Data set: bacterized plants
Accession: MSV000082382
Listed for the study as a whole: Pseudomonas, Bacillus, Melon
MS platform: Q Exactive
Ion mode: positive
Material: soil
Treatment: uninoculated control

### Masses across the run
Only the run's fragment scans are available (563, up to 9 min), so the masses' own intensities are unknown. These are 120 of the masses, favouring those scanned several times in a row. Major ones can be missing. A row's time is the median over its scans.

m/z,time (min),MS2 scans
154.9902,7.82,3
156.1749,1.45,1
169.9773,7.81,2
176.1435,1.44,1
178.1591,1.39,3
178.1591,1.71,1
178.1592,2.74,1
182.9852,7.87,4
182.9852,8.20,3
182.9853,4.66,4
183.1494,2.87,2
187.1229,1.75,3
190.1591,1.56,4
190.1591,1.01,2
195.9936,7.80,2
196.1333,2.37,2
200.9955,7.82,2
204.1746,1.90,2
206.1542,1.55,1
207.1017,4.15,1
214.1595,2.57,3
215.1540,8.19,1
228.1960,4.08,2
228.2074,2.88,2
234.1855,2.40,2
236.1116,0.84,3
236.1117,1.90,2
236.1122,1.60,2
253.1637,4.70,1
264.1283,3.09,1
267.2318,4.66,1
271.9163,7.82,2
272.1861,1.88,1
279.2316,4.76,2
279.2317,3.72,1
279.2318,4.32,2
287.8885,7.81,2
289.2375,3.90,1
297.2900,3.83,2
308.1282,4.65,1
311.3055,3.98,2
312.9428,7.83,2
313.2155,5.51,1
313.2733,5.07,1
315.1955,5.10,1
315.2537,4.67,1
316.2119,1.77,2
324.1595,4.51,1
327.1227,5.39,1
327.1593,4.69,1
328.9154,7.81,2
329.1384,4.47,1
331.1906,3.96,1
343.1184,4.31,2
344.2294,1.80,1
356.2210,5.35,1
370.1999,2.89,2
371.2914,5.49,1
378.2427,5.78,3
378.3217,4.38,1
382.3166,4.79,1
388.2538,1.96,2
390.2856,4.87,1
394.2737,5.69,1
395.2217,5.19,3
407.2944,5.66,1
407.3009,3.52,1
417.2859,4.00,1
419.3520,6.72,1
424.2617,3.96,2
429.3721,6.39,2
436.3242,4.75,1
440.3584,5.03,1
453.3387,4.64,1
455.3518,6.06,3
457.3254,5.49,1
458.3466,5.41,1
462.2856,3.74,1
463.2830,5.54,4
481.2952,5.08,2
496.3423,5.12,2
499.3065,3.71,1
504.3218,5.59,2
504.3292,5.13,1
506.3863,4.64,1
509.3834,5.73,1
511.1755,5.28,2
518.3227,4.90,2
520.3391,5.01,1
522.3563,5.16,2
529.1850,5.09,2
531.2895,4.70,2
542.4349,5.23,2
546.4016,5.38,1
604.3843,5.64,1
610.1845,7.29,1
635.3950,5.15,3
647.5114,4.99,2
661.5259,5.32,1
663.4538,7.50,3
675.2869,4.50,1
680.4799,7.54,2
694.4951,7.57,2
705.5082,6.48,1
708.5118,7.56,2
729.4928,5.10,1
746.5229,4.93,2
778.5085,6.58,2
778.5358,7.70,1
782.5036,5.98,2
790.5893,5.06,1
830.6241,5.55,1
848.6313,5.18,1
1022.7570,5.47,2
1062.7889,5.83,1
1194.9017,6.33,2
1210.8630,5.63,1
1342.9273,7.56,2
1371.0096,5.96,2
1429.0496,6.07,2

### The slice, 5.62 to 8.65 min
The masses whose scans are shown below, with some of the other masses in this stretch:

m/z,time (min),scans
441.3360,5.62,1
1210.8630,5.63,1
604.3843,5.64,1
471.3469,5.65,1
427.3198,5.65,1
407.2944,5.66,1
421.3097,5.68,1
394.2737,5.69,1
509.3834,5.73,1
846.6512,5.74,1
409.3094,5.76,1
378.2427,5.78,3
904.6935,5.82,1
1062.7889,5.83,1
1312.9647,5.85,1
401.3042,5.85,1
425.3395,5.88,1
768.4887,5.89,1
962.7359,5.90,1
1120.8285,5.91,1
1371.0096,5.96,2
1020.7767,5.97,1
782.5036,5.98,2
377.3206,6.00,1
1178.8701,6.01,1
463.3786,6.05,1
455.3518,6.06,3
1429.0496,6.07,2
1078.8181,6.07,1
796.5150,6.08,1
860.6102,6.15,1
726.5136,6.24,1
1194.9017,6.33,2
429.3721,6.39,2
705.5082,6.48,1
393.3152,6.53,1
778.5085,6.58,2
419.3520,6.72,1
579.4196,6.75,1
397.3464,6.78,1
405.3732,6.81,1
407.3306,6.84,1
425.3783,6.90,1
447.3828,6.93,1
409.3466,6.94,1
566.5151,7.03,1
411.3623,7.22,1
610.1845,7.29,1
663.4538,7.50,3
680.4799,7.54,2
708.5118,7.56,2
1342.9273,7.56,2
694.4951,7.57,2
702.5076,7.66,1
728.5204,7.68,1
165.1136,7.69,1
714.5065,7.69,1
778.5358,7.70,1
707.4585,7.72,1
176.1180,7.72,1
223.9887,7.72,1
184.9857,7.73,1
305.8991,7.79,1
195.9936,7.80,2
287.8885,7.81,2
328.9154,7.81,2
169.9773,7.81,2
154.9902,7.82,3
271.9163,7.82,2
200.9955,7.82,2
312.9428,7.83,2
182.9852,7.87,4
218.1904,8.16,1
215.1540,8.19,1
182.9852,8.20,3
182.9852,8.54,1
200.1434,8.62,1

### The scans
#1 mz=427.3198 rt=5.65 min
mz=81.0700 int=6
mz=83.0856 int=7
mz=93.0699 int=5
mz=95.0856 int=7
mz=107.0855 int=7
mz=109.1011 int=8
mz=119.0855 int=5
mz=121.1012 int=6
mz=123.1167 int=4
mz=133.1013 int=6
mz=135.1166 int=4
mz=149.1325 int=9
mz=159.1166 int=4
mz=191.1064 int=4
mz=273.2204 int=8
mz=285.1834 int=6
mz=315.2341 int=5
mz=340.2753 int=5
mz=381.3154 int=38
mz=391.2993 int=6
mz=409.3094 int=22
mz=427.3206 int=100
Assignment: Ion C28H43O3+, likely [M+H]+ of C28H42O3; structure open. A better scan would help confirm this. (p = 0.90).
Ranked candidates for C28H42O3 [M+H]+: 0.28 CC1(C)CCCC2(C)C1CCC1(C)C3CCC4(C)CCC(C(=O)O)CC4C3=CC(=O)C12; 0.72 not listed
Assigned peaks: 81.0700: C6H9+; 83.0856: C6H11+; 93.0699: C7H9+; 95.0856: C7H11+; 107.0855: C8H11+; 109.1011: C8H13+; 119.0855: C9H11+; 121.1012: C9H13+; 123.1167: C9H15+; 133.1013: C10H13+; 135.1166: C10H15+; 149.1325: C11H17+; 159.1166: C12H15+; 191.1064: C12H15O2+; 273.2204: C19H29O+; 285.1834: C19H25O2+; 340.2753: C24H36O+•; 381.3154: C27H41O+ (loss of CH2O2); 391.2993: C28H39O+ (loss of 2 H2O); 409.3094: C28H41O2+ (loss of H2O); 427.3206: C28H43O3+ (precursor)

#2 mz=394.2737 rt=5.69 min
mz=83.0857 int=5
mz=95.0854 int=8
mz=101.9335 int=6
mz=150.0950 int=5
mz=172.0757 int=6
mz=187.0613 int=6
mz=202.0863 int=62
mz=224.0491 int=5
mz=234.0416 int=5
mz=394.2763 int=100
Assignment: Ion formula probably C26H36NO2+. (p = 0.55).
Ranked candidates for C26H35NO2 [M+H]+: 0.25 COc1cccc2[nH]c(C)c(CC=C(C)CCC=C(C)CCC=C(C)C)c(=O)c12; 0.10 COc1ccc2[nH]c(C)c(CC=C(C)CCC=C(C)CCC=C(C)C)c(=O)c2c1; 0.07 COc1ccc2c(=O)c(CC=C(C)CCC=C(C)CCC=C(C)C)c(C)[nH]c2c1; 0.05 COc1cccc2c(=O)c(CC=C(C)CCC=C(C)CCC=C(C)C)c(C)[nH]c12; 0.53 not listed
Assigned peaks: 83.0857: C6H11+; 95.0854: C7H11+; 172.0757: C11H10NO+; 202.0863: C12H12NO2+; 394.2763: C26H36NO2+ (precursor)

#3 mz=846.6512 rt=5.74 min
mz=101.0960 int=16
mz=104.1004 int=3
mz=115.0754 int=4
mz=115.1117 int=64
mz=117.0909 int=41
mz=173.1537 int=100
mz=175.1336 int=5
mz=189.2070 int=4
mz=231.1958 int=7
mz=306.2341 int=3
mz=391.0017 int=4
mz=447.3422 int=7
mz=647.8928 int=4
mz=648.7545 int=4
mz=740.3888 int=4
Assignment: Ion C43H92NO14+, likely [M+NH4]+ of C43H88O14; structure open. (p = 0.84).
Ranked candidates for C43H88O14 [M+NH4]+: 0.17 CCCCOCC(C)OCC(C)OCC(C)OCC(C)OCC(C)OCC(C)OCC(C)OCC(C)OCC(C)OCC(C)OCC(C)OCC(C)OCC(C)O (in silico); 0.09 CCCCOC(C)COC(C)COC(C)COC(C)COC(C)COC(C)COC(C)COC(C)COC(C)COC(C)COC(C)COC(C)COC(C)CO; 0.74 not listed
Assigned peaks: 101.0960: C6H13O+; 115.0754: C6H11O2+; 115.1117: C7H15O+; 117.0909: C6H13O2+; 173.1537: C10H21O2+; 175.1336: C9H19O3+; 231.1958: C13H27O3+

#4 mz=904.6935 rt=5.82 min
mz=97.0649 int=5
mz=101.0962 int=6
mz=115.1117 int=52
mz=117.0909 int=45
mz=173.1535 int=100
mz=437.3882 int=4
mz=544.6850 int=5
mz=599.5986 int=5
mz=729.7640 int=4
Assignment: Ion formula probably C46H98NO15+. (p = 0.66).
Ranked candidates for C46H94O15 [M+NH4]+: 0.43 CCCCOCC(C)OCC(C)OCC(C)OCC(C)OCC(C)OCC(C)OCC(C)OCC(C)OCC(C)OCC(C)OCC(C)OCC(C)OCC(C)OCC(C)O; 0.09 CCCCOC(C)COC(C)COC(C)COC(C)COC(C)COC(C)COC(C)COC(C)COC(C)COC(C)COC(C)COC(C)COC(C)COC(C)CO; 0.48 not listed
Assigned peaks: 97.0649: C6H9O+; 101.0962: C6H13O+; 115.1117: C7H15O+; 117.0909: C6H13O2+; 173.1535: C10H21O2+; 599.5986: C38H79O4+

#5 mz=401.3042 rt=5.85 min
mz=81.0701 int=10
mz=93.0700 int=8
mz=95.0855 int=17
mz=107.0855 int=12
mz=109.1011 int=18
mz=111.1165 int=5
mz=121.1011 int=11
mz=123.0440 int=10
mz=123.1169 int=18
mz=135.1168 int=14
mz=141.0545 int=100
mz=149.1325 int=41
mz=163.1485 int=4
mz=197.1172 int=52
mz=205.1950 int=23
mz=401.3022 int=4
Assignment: Ion C26H41O3+, likely [M+H]+ of C26H40O3; structure open. (p = 0.85). Class: Prenol lipids.
Assigned peaks: 81.0701: C6H9+; 93.0700: C7H9+; 95.0855: C7H11+; 107.0855: C8H11+; 109.1011: C8H13+; 111.1165: C8H15+; 121.1011: C9H13+; 123.0440: C7H7O2+; 123.1169: C9H15+; 135.1168: C10H15+; 141.0545: C7H9O3+; 149.1325: C11H17+; 197.1172: C11H17O3+; 205.1950: C15H25+; 401.3022: C26H41O3+ (precursor)

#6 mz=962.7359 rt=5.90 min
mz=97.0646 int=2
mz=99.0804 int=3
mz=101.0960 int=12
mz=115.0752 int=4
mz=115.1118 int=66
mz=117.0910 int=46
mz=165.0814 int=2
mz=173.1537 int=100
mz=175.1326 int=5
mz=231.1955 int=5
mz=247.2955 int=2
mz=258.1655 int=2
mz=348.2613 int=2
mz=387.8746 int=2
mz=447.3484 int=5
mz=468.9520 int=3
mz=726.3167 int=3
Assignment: Ion formula probably C49H104NO16+. (p = 0.50).
Ranked candidates for C49H100O16 [M+NH4]+: 0.13 CCCCOCC(C)OCC(C)OCC(C)OCC(C)OCC(C)OCC(C)OCC(C)OCC(C)OCC(C)OCC(C)OCC(C)OCC(C)OCC(C)OCC(C)OCC(C)O (in silico); 0.87 not listed
Assigned peaks: 101.0960: C6H13O+; 115.1118: C7H15O+; 117.0910: C6H13O2+; 173.1537: C10H21O2+; 175.1326: C9H19O3+; 231.1955: C13H27O3+; 447.3484: C28H47O4+

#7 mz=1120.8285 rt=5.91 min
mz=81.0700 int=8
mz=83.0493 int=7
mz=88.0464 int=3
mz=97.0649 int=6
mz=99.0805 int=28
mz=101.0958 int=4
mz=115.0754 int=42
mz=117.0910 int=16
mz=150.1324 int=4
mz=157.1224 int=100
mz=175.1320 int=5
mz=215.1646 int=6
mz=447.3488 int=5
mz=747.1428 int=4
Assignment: Fragments with one fitting formula: 99.0805 C6H11O+, 97.0649 C6H9O+, 83.0493 C5H7O+, 81.0700 C6H9+.

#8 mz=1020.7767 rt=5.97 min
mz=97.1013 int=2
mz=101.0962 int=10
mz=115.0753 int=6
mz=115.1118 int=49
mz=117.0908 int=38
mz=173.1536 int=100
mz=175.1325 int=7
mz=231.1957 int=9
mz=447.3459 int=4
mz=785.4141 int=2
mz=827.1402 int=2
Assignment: Ion formula probably C52H110NO17+. (p = 0.64).
Ranked candidates for C52H106O17 [M+NH4]+: 0.48 CCCCOCC(C)OCC(C)OCC(C)OCC(C)OCC(C)OCC(C)OCC(C)OCC(C)OCC(C)OCC(C)OCC(C)OCC(C)OCC(C)OCC(C)OCC(C)OCC(C)O; 0.52 not listed
Assigned peaks: 101.0962: C6H13O+; 115.0753: C6H11O2+; 115.1118: C7H15O+; 117.0908: C6H13O2+; 173.1536: C10H21O2+; 175.1325: C9H19O3+; 231.1957: C13H27O3+

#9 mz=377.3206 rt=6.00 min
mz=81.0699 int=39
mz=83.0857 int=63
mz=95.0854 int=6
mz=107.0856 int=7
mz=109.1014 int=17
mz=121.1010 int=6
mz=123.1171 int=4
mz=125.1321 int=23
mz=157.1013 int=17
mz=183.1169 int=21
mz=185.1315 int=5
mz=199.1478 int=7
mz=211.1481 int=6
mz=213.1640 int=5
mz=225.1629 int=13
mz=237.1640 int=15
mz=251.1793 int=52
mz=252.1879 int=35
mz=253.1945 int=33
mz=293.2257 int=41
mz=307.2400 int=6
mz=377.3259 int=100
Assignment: Ranked ion formulas (unconfirmed): C28H41+ 0.86. Assuming C28H41+: assigned ions: 293.2257 C22H29+, 253.1945 C19H25+, 251.1793 C19H23+, 237.1640 C18H21+, 225.1629 C17H21+, 213.1640 C16H21+, 211.1481 C16H19+, 199.1478 C15H19+, 185.1315 C14H17+, 183.1169 C14H15+, 157.1013 C12H13+, 125.1321 C9H17+, 123.1171 C9H15+, 121.1010 C9H13+, 109.1014 C8H13+, 107.0856 C8H11+, 95.0854 C7H11+, 83.0857 C6H11+, 81.0699 C6H9+.

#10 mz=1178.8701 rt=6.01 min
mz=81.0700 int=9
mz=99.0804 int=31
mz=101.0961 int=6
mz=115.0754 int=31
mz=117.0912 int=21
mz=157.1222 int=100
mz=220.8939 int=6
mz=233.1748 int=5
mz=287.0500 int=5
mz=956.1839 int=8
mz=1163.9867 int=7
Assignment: Fragments with one fitting formula: 117.0912 C6H13O2+, 81.0700 C6H9+.

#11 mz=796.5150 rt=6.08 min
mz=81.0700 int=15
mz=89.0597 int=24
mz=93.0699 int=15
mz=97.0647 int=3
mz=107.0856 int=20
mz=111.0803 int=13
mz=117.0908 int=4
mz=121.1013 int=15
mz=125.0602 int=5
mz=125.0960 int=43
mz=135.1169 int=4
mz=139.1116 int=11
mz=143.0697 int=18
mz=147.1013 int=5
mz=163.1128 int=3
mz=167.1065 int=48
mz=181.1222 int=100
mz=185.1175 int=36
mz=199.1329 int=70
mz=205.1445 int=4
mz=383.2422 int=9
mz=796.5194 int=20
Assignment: [M+NH4]+ of C43H70O12, probably Trinactin, CCC1CC2CCC(O2)C(C)C(=O)OC(CC)CC2CCC(O2)C(C)C(=O)OC(CC)CC2CCC(O2)C(C)C(=O)OC(C)CC2CCC(O2)C(C)C(=O)O1. (p = 0.79).
Ranked candidates for C43H70O12 [M+NH4]+: 0.79 Trinactin, CCC1CC2CCC(O2)C(C)C(=O)OC(CC)CC2CCC(O2)C(C)C(=O)OC(CC)CC2CCC(O2)C(C)C(=O)OC(C)CC2CCC(O2)C(C)C(=O)O1; 0.12 CCC1CC2CCC(O2)C(C)C(=O)OC(C)CC2CCC(O2)C(C)C(=O)OC(C(C)C)CC2CCC(O2)C(C)C(=O)OC(C)CC2CCC(O2)C(C)C(=O)O1; 0.09 not listed
Assigned peaks: 81.0700: C6H9+; 93.0699: C7H9+; 107.0856: C8H11+; 111.0803: C7H11O+; 121.1013: C9H13+; 125.0602: C7H9O2+; 125.0960: C8H13O+; 139.1116: C9H15O+; 143.0697: C7H11O3+; 147.1013: C7H15O3+; 167.1065: C10H15O2+; 181.1222: C11H17O2+; 185.1175: C10H17O3+; 199.1329: C11H19O3+; 383.2422: C21H35O6+; 796.5194: C43H74NO12+ (precursor)

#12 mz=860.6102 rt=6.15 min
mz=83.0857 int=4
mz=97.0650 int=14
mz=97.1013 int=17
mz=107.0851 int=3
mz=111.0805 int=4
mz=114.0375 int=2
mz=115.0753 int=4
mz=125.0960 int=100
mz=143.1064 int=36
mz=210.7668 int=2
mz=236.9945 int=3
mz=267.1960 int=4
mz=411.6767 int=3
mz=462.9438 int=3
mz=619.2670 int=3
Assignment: Fragments with one fitting formula: 97.1013 C7H13+, 97.0650 C6H9O+.

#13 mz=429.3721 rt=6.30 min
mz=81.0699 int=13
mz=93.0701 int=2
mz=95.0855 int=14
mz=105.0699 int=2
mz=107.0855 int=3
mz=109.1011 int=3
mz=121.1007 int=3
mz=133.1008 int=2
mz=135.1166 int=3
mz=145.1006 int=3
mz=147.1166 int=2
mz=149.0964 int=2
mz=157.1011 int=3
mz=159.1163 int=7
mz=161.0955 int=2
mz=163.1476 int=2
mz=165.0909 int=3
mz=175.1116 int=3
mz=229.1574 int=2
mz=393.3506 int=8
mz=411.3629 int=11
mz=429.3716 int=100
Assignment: Ion C29H49O2+, likely [M+H]+ of C29H48O2; structure open. (p = 0.82).
Ranked candidates for C29H48O2 [M+H]+: 0.45 CCC(CCC(C)C1CCC2C3C(=O)C=C4CC(O)CCC4(C)C3CCC12C)C(C)C; 0.07 CCC(CCC(C)C1CCC2C3C(C=O)=C4CC(O)CCC4(C)C3CCC12C)C(C)C; 0.05 Stigmastane-3,6-dione, CCC(CCC(C)C1CCC2C3CC(=O)C4CC(=O)CCC4(C)C3CCC12C)C(C)C; 0.04 CCC(CCC(C)C1CCC2C3C(=O)C(=O)C4CCCCC4(C)C3CCC12C)C(C)C; 0.03 CC(C)CCCC(C)C1CCC2C3C(O)C=C4C(C)(CCC(O)C45CC5)C3CCC12C; 0.36 not listed
Assigned peaks: 81.0699: C6H9+; 93.0701: C7H9+; 95.0855: C7H11+; 105.0699: C8H9+; 107.0855: C8H11+; 109.1011: C8H13+; 121.1007: C9H13+; 133.1008: C10H13+; 135.1166: C10H15+; 145.1006: C11H13+; 147.1166: C11H15+; 149.0964: C10H13O+; 157.1011: C12H13+; 159.1163: C12H15+; 161.0955: C11H13O+; 163.1476: C12H19+; 165.0909: C10H13O2+; 175.1116: C12H15O+; 393.3506: C29H45+ (loss of 2 H2O); 411.3629: C29H47O+ (loss of H2O); 429.3716: C29H49O2+ (precursor)

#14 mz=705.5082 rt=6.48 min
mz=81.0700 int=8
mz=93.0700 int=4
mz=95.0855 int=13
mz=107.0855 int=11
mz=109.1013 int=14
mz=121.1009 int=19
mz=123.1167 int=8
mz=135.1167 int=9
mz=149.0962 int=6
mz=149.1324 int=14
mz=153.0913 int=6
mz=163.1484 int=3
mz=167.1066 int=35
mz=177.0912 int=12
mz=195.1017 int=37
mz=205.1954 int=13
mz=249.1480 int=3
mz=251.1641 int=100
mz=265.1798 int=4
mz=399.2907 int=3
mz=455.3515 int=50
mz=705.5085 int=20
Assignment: Ion formula probably C45H69O6+. (p = 0.53).
Ranked candidates for C45H68O6 [M+H]+: 0.12 CC(C)CC1CC2(CCC3C(CC(C)C)C4=C(OC3(C)CCC3C2CC3(C)C)C(C)(C)C(=O)C(C)(C)C4=O)OC2=C1C(=O)C(C)(C)C(=O)C2(C)C; 0.88 not listed
Assigned peaks: 81.0700: C6H9+; 95.0855: C7H11+; 107.0855: C8H11+; 109.1013: C8H13+; 121.1009: C9H13+; 123.1167: C9H15+; 135.1167: C10H15+; 149.0962: C10H13O+; 149.1324: C11H17+; 153.0913: C9H13O2+; 167.1066: C10H15O2+; 177.0912: C11H13O2+; 195.1017: C11H15O3+; 205.1954: C15H25+; 251.1641: C15H23O3+; 455.3515: C30H47O3+; 705.5085: C45H69O6+ (precursor)

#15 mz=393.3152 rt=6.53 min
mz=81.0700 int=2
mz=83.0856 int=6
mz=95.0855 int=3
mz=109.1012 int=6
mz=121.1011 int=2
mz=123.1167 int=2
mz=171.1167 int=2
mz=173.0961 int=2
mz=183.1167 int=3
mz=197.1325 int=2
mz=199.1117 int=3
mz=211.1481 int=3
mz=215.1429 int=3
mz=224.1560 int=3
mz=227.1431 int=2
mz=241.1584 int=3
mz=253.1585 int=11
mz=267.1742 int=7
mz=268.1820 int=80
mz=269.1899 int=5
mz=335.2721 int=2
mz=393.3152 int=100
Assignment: Composition C28H41O+; not identified further. (p = 0.95).
Assigned peaks: 83.0856: C6H11+; 109.1012: C8H13+; 211.1481: C16H19+; 241.1584: C17H21O+; 253.1585: C18H21O+; 267.1742: C19H23O+; 268.1820: C19H24O+•; 269.1899: C19H25O+; 393.3152: C28H41O+ (precursor)

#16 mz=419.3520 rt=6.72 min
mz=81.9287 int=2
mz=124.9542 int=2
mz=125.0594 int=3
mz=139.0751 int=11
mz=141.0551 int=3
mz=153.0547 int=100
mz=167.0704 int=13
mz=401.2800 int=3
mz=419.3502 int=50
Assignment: Ion C27H47O3+, likely [M+H]+ of C27H46O3; structure open. (p = 0.88).
Ranked candidates for C27H46O3 [M+H]+: 0.08 CCCCCCCCCCCCCCCCCCCCC1=CC(=O)C=C(OC)C1=O (in silico); 0.04 COc1c(O)cc(O)cc1CCC(C)CCCC(C)CCCC(C)CCC=C(C)C; 0.88 not listed
Assigned peaks: 139.0751: C8H11O2+; 153.0547: C8H9O3+; 167.0704: C9H11O3+; 419.3502: C27H47O3+ (precursor)

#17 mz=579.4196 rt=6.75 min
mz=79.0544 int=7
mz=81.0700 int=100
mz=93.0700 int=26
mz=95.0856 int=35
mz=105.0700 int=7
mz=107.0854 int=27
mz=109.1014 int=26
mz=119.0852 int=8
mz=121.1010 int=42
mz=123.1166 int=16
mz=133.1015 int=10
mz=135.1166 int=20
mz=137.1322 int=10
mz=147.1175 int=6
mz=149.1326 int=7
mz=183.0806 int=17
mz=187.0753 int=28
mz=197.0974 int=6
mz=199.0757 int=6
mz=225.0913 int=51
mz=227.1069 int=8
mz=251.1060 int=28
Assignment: Ion formula probably C41H55O2+. (p = 0.74).
Assigned peaks: 79.0544: C6H7+; 81.0700: C6H9+; 93.0700: C7H9+; 95.0856: C7H11+; 105.0700: C8H9+; 107.0854: C8H11+; 109.1014: C8H13+; 119.0852: C9H11+; 121.1010: C9H13+; 123.1166: C9H15+; 133.1015: C10H13+; 135.1166: C10H15+; 137.1322: C10H17+; 147.1175: C11H15+; 149.1326: C11H17+; 183.0806: C13H11O+; 187.0753: C12H11O2+; 199.0757: C13H11O2+; 225.0913: C15H13O2+; 227.1069: C15H15O2+; 251.1060: C17H15O2+

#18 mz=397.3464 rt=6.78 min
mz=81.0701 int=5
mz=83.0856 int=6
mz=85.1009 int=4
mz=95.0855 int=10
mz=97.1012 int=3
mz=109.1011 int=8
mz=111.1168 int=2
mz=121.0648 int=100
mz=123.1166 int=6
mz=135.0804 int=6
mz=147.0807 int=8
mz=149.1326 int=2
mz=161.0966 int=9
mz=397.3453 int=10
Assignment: Ion C28H45O+, likely [M+H]+ of C28H44O; structure open. (p = 0.75).
Ranked candidates for C28H44O [M+H]+: 0.10 CC(C)C(C)CCC(C)C1CCC2C3CCC4=CC(=O)C=CC4(C)C3CCC12C (in silico); 0.06 CCC(CCC(C)C1CCC2C1CCC1C2CCC2=CC(=O)C=CC21C)C(C)C; 0.84 not listed
Assigned peaks: 81.0701: C6H9+; 83.0856: C6H11+; 85.1009: C6H13+; 95.0855: C7H11+; 109.1011: C8H13+; 121.0648: C8H9O+; 123.1166: C9H15+; 135.0804: C9H11O+; 147.0807: C10H11O+; 161.0966: C11H13O+; 397.3453: C28H45O+ (precursor)

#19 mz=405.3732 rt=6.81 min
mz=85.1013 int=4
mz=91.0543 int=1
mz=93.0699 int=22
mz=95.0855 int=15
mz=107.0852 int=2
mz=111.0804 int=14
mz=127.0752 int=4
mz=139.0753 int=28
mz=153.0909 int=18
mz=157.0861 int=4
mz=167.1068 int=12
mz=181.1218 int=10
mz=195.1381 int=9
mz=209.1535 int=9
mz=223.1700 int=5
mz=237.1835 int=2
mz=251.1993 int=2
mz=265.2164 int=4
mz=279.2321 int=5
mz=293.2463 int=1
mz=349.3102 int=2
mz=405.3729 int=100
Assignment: Ion formula probably C27H49O2+. A better scan would help confirm this. (p = 0.69).
Assigned peaks: 85.1013: C6H13+; 91.0543: C7H7+; 93.0699: C7H9+; 95.0855: C7H11+; 107.0852: C8H11+; 111.0804: C7H11O+; 127.0752: C7H11O2+; 139.0753: C8H11O2+; 153.0909: C9H13O2+; 167.1068: C10H15O2+; 181.1218: C11H17O2+; 195.1381: C12H19O2+; 209.1535: C13H21O2+; 223.1700: C14H23O2+; 251.1993: C16H27O2+; 265.2164: C17H29O2+; 279.2321: C18H31O2+; 293.2463: C19H33O2+; 349.3102: C23H41O2+ (loss of C4H8); 405.3729: C27H49O2+ (precursor)

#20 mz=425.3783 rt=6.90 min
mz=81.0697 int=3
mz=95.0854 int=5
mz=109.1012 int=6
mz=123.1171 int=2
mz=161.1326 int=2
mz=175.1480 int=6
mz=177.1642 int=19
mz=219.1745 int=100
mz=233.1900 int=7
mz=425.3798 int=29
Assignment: Composition C30H49O+; not identified further. (p = 1.00).
Assigned peaks: 95.0854: C7H11+; 109.1012: C8H13+; 175.1480: C13H19+; 177.1642: C13H21+; 219.1745: C15H23O+; 233.1900: C16H25O+; 425.3798: C30H49O+ (precursor)

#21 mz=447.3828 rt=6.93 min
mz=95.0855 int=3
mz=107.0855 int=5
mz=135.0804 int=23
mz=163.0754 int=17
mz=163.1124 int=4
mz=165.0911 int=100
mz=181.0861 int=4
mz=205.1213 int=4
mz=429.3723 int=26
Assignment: Composition C29H51O3+; not identified further. (p = 1.00). Class: Prenol lipids.
Assigned peaks: 107.0855: C8H11+; 135.0804: C9H11O+; 163.0754: C10H11O2+; 165.0911: C10H13O2+; 181.0861: C10H13O3+; 205.1213: C13H17O2+; 429.3723: C29H49O2+ (loss of H2O)

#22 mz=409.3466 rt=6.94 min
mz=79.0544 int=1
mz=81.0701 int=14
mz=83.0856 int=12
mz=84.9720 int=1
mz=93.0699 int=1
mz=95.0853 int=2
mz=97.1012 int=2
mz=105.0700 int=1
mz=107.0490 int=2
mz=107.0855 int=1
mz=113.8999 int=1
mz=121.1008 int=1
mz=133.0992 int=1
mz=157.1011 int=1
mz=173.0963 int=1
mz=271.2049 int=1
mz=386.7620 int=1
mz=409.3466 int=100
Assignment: Composition C29H45O+; not identified further. (p = 1.00).
Assigned peaks: 79.0544: C6H7+; 81.0701: C6H9+; 83.0856: C6H11+; 93.0699: C7H9+; 95.0853: C7H11+; 97.1012: C7H13+; 105.0700: C8H9+; 107.0490: C7H7O+; 107.0855: C8H11+; 121.1008: C9H13+; 157.1011: C12H13+; 173.0963: C12H13O+; 271.2049: C19H27O+; 409.3466: C29H45O+ (precursor)

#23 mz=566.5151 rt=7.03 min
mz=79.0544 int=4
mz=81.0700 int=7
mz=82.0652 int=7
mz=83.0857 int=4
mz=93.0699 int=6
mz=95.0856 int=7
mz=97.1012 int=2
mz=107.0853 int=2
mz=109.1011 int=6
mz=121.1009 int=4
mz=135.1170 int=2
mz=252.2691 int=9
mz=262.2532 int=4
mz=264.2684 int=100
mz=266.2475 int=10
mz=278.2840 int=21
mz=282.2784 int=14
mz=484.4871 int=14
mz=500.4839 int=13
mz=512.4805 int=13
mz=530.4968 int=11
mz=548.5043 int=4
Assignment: [M+H]+ of Cer 35:2;O3, C35H67NO4. (p = 0.90).
Assigned peaks: 81.0700: C6H9+; 82.0652: C5H8N+; 83.0857: C6H11+; 93.0699: C7H9+; 95.0856: C7H11+; 109.1011: C8H13+; 252.2691: C17H34N+; 262.2532: C18H32N+; 264.2684: C18H34N+; 266.2475: C17H32NO+; 278.2840: C19H36N+; 282.2784: C18H36NO+; 484.4871: C34H62N+; 500.4839: C34H62NO+; 548.5043: C35H66NO3+ (loss of H2O)

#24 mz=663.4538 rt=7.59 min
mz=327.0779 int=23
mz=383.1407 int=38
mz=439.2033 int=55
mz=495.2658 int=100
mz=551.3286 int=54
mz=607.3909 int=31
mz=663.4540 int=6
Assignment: Tris(2,4-di-tert-butylphenyl)phosphate, C42H63O4P, [M+H]+, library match (level 2). SMILES C(C)(C)(C)c1ccc(OP(=O)(Oc2ccc(C(C)(C)C)cc2C(C)(C)C)Oc2ccc(C(C)(C)C)cc2C(C)(C)C)c(C(C)(C)C)c1 Isomers are not excluded.
Assigned peaks: 383.1407: C22H24O4P+; 439.2033: C26H32O4P+; 495.2658: C30H40O4P+; 551.3286: C34H48O4P+; 607.3909: C38H56O4P+ (loss of C4H8); 663.4540: C42H64O4P+ (precursor)

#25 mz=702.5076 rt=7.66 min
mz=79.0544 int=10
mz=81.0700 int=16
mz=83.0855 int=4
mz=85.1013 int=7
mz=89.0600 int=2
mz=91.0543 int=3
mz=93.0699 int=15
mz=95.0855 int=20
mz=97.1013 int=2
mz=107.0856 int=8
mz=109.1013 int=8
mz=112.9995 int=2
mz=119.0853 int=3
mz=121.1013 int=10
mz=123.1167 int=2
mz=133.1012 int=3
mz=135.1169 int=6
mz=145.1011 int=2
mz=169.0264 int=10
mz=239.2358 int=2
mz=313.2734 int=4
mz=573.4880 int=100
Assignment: Composition C38H73NO8P+; not identified further. (p = 0.99). Class: Glycerophospholipids.
Assigned peaks: 79.0544: C6H7+; 81.0700: C6H9+; 85.1013: C6H13+; 93.0699: C7H9+; 95.0855: C7H11+; 107.0856: C8H11+; 109.1013: C8H13+; 121.1013: C9H13+; 135.1169: C10H15+; 169.0264: C4H10O5P+; 573.4880: C37H65O4+

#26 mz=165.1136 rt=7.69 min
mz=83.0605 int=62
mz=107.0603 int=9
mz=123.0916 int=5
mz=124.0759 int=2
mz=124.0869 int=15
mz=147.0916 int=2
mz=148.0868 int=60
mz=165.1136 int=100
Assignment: Composition C8H13N4+; not identified further. (p = 1.00).
Assigned peaks: 83.0605: C4H7N2+ (loss of C4H6N2); 107.0603: C6H7N2+ (loss of C2H6N2); 123.0916: C7H11N2+ (loss of CH2N2); 124.0869: C6H10N3+ (loss of C2H3N); 148.0868: C8H10N3+ (loss of NH3); 165.1136: C8H13N4+ (precursor)

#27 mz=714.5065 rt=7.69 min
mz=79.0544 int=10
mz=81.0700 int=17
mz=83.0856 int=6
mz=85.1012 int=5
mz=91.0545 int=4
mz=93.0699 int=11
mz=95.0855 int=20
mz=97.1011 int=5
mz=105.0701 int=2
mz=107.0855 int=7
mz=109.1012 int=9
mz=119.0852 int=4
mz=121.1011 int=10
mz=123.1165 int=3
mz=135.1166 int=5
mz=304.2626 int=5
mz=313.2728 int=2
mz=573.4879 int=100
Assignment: PE 34:3, C39H72NO8P, [M+H]+; phosphatidylethanolamine by its class-specific fragments.
Assigned peaks: 79.0544: C6H7+; 81.0700: C6H9+; 83.0856: C6H11+; 85.1012: C6H13+; 91.0545: C7H7+; 93.0699: C7H9+; 95.0855: C7H11+; 97.1011: C7H13+; 107.0855: C8H11+; 109.1012: C8H13+; 119.0852: C9H11+; 121.1011: C9H13+; 135.1166: C10H15+; 304.2626: C20H34NO+; 573.4879: C37H65O4+

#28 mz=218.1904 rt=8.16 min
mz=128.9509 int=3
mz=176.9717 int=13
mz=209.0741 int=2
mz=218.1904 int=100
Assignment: Ion formula probably C15H24N+.

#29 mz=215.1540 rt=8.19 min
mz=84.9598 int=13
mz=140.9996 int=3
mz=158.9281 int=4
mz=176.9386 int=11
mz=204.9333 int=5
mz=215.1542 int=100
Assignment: Likely inorganic or metal-containing ion. (p = 0.80)

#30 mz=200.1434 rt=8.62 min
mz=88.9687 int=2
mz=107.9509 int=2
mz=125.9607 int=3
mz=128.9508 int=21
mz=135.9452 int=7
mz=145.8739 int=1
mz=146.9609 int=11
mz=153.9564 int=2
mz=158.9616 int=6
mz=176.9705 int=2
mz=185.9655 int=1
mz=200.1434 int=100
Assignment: Likely inorganic or metal-containing ion. (p = 0.80)

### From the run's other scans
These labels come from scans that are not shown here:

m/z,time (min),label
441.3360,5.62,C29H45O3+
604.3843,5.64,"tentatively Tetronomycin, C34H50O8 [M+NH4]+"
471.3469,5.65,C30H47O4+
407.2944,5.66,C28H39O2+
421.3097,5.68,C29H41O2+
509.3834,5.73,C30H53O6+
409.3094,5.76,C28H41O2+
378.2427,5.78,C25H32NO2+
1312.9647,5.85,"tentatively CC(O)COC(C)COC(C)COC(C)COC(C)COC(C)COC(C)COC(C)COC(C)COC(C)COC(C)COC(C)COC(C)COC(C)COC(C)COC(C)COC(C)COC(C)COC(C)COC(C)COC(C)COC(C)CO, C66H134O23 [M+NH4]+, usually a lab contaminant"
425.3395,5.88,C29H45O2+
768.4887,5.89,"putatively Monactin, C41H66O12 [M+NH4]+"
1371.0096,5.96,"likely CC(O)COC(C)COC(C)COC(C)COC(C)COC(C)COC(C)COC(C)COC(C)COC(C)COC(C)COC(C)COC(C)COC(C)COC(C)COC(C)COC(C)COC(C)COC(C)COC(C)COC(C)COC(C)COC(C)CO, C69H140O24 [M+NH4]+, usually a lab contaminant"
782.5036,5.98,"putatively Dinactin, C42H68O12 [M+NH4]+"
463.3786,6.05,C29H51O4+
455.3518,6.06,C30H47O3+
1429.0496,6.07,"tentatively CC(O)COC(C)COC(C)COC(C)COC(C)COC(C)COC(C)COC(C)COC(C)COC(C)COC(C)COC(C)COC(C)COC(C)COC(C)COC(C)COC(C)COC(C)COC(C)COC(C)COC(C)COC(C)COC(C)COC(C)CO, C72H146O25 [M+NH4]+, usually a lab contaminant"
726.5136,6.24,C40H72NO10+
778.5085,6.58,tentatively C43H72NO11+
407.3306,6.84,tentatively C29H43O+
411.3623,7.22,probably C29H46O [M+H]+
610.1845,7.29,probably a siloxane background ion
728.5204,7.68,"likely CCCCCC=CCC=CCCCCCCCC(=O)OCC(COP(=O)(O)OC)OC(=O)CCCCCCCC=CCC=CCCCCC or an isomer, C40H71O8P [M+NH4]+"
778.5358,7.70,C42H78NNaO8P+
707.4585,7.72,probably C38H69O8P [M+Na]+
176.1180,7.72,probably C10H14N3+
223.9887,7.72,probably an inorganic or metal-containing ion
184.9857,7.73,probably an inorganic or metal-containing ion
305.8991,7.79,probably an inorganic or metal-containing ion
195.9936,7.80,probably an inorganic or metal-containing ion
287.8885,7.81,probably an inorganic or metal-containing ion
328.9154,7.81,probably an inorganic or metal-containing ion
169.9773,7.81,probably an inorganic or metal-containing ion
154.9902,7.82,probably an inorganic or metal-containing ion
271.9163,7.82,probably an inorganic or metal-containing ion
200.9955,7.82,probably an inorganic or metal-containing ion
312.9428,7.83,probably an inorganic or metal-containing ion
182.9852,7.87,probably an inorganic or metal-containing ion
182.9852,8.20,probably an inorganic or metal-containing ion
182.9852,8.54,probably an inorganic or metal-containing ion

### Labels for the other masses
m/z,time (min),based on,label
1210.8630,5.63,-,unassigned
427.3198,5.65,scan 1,probably C28H42O3 [M+H]+
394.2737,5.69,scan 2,tentatively C26H36NO2+
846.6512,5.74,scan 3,probably C43H88O14 [M+NH4]+
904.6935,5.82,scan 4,tentatively C46H98NO15+
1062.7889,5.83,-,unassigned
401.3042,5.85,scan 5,probably C26H40O3 [M+H]+
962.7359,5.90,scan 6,tentatively C49H104NO16+
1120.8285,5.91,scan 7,unassigned
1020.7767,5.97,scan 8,tentatively C52H110NO17+
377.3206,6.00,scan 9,unassigned
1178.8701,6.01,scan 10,unassigned
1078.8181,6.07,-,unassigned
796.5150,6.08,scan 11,"likely Trinactin, C43H70O12 [M+NH4]+"
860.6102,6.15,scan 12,unassigned
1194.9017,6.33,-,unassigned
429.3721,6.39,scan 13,probably C29H48O2 [M+H]+
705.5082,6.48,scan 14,tentatively C45H69O6+
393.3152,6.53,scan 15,C28H41O+
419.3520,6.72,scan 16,probably C27H46O3 [M+H]+
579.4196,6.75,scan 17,tentatively C41H55O2+
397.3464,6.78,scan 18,probably C28H44O [M+H]+
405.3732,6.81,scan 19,tentatively C27H49O2+
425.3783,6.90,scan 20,C30H49O+
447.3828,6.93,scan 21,C29H51O3+
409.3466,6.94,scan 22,C29H45O+
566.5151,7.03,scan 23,"Cer 35:2;O3, C35H67NO4 [M+H]+"
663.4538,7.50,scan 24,"putatively Tris(2,4-di-tert-butylphenyl)phosphate, C42H63O4P [M+H]+, usually a lab contaminant"
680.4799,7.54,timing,"probably [M+NH4]+ of the molecule that gives 663.4538 (putatively Tris(2,4-di-tert-butylphenyl)phosphate), usually a lab contaminant"
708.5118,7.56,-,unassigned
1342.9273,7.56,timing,"probably [2M+NH4]+ of the molecule that gives 663.4538 (putatively Tris(2,4-di-tert-butylphenyl)phosphate), usually a lab contaminant"
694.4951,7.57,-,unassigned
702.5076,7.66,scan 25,C38H73NO8P+
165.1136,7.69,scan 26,C8H13N4+
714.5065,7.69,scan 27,"PE 34:3, C39H72NO8P [M+H]+"
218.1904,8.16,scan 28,tentatively C15H24N+
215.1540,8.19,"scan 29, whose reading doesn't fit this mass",unassigned
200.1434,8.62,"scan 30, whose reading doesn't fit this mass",unassigned

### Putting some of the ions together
- At 7.50 min, 3 masses probably come from one molecule, putatively Tris(2,4-di-tert-butylphenyl)phosphate (C42H63O4P), usually a lab contaminant: 663.4538 [M+H]+, 680.4799 [M+NH4]+ and 1342.9273 [2M+NH4]+.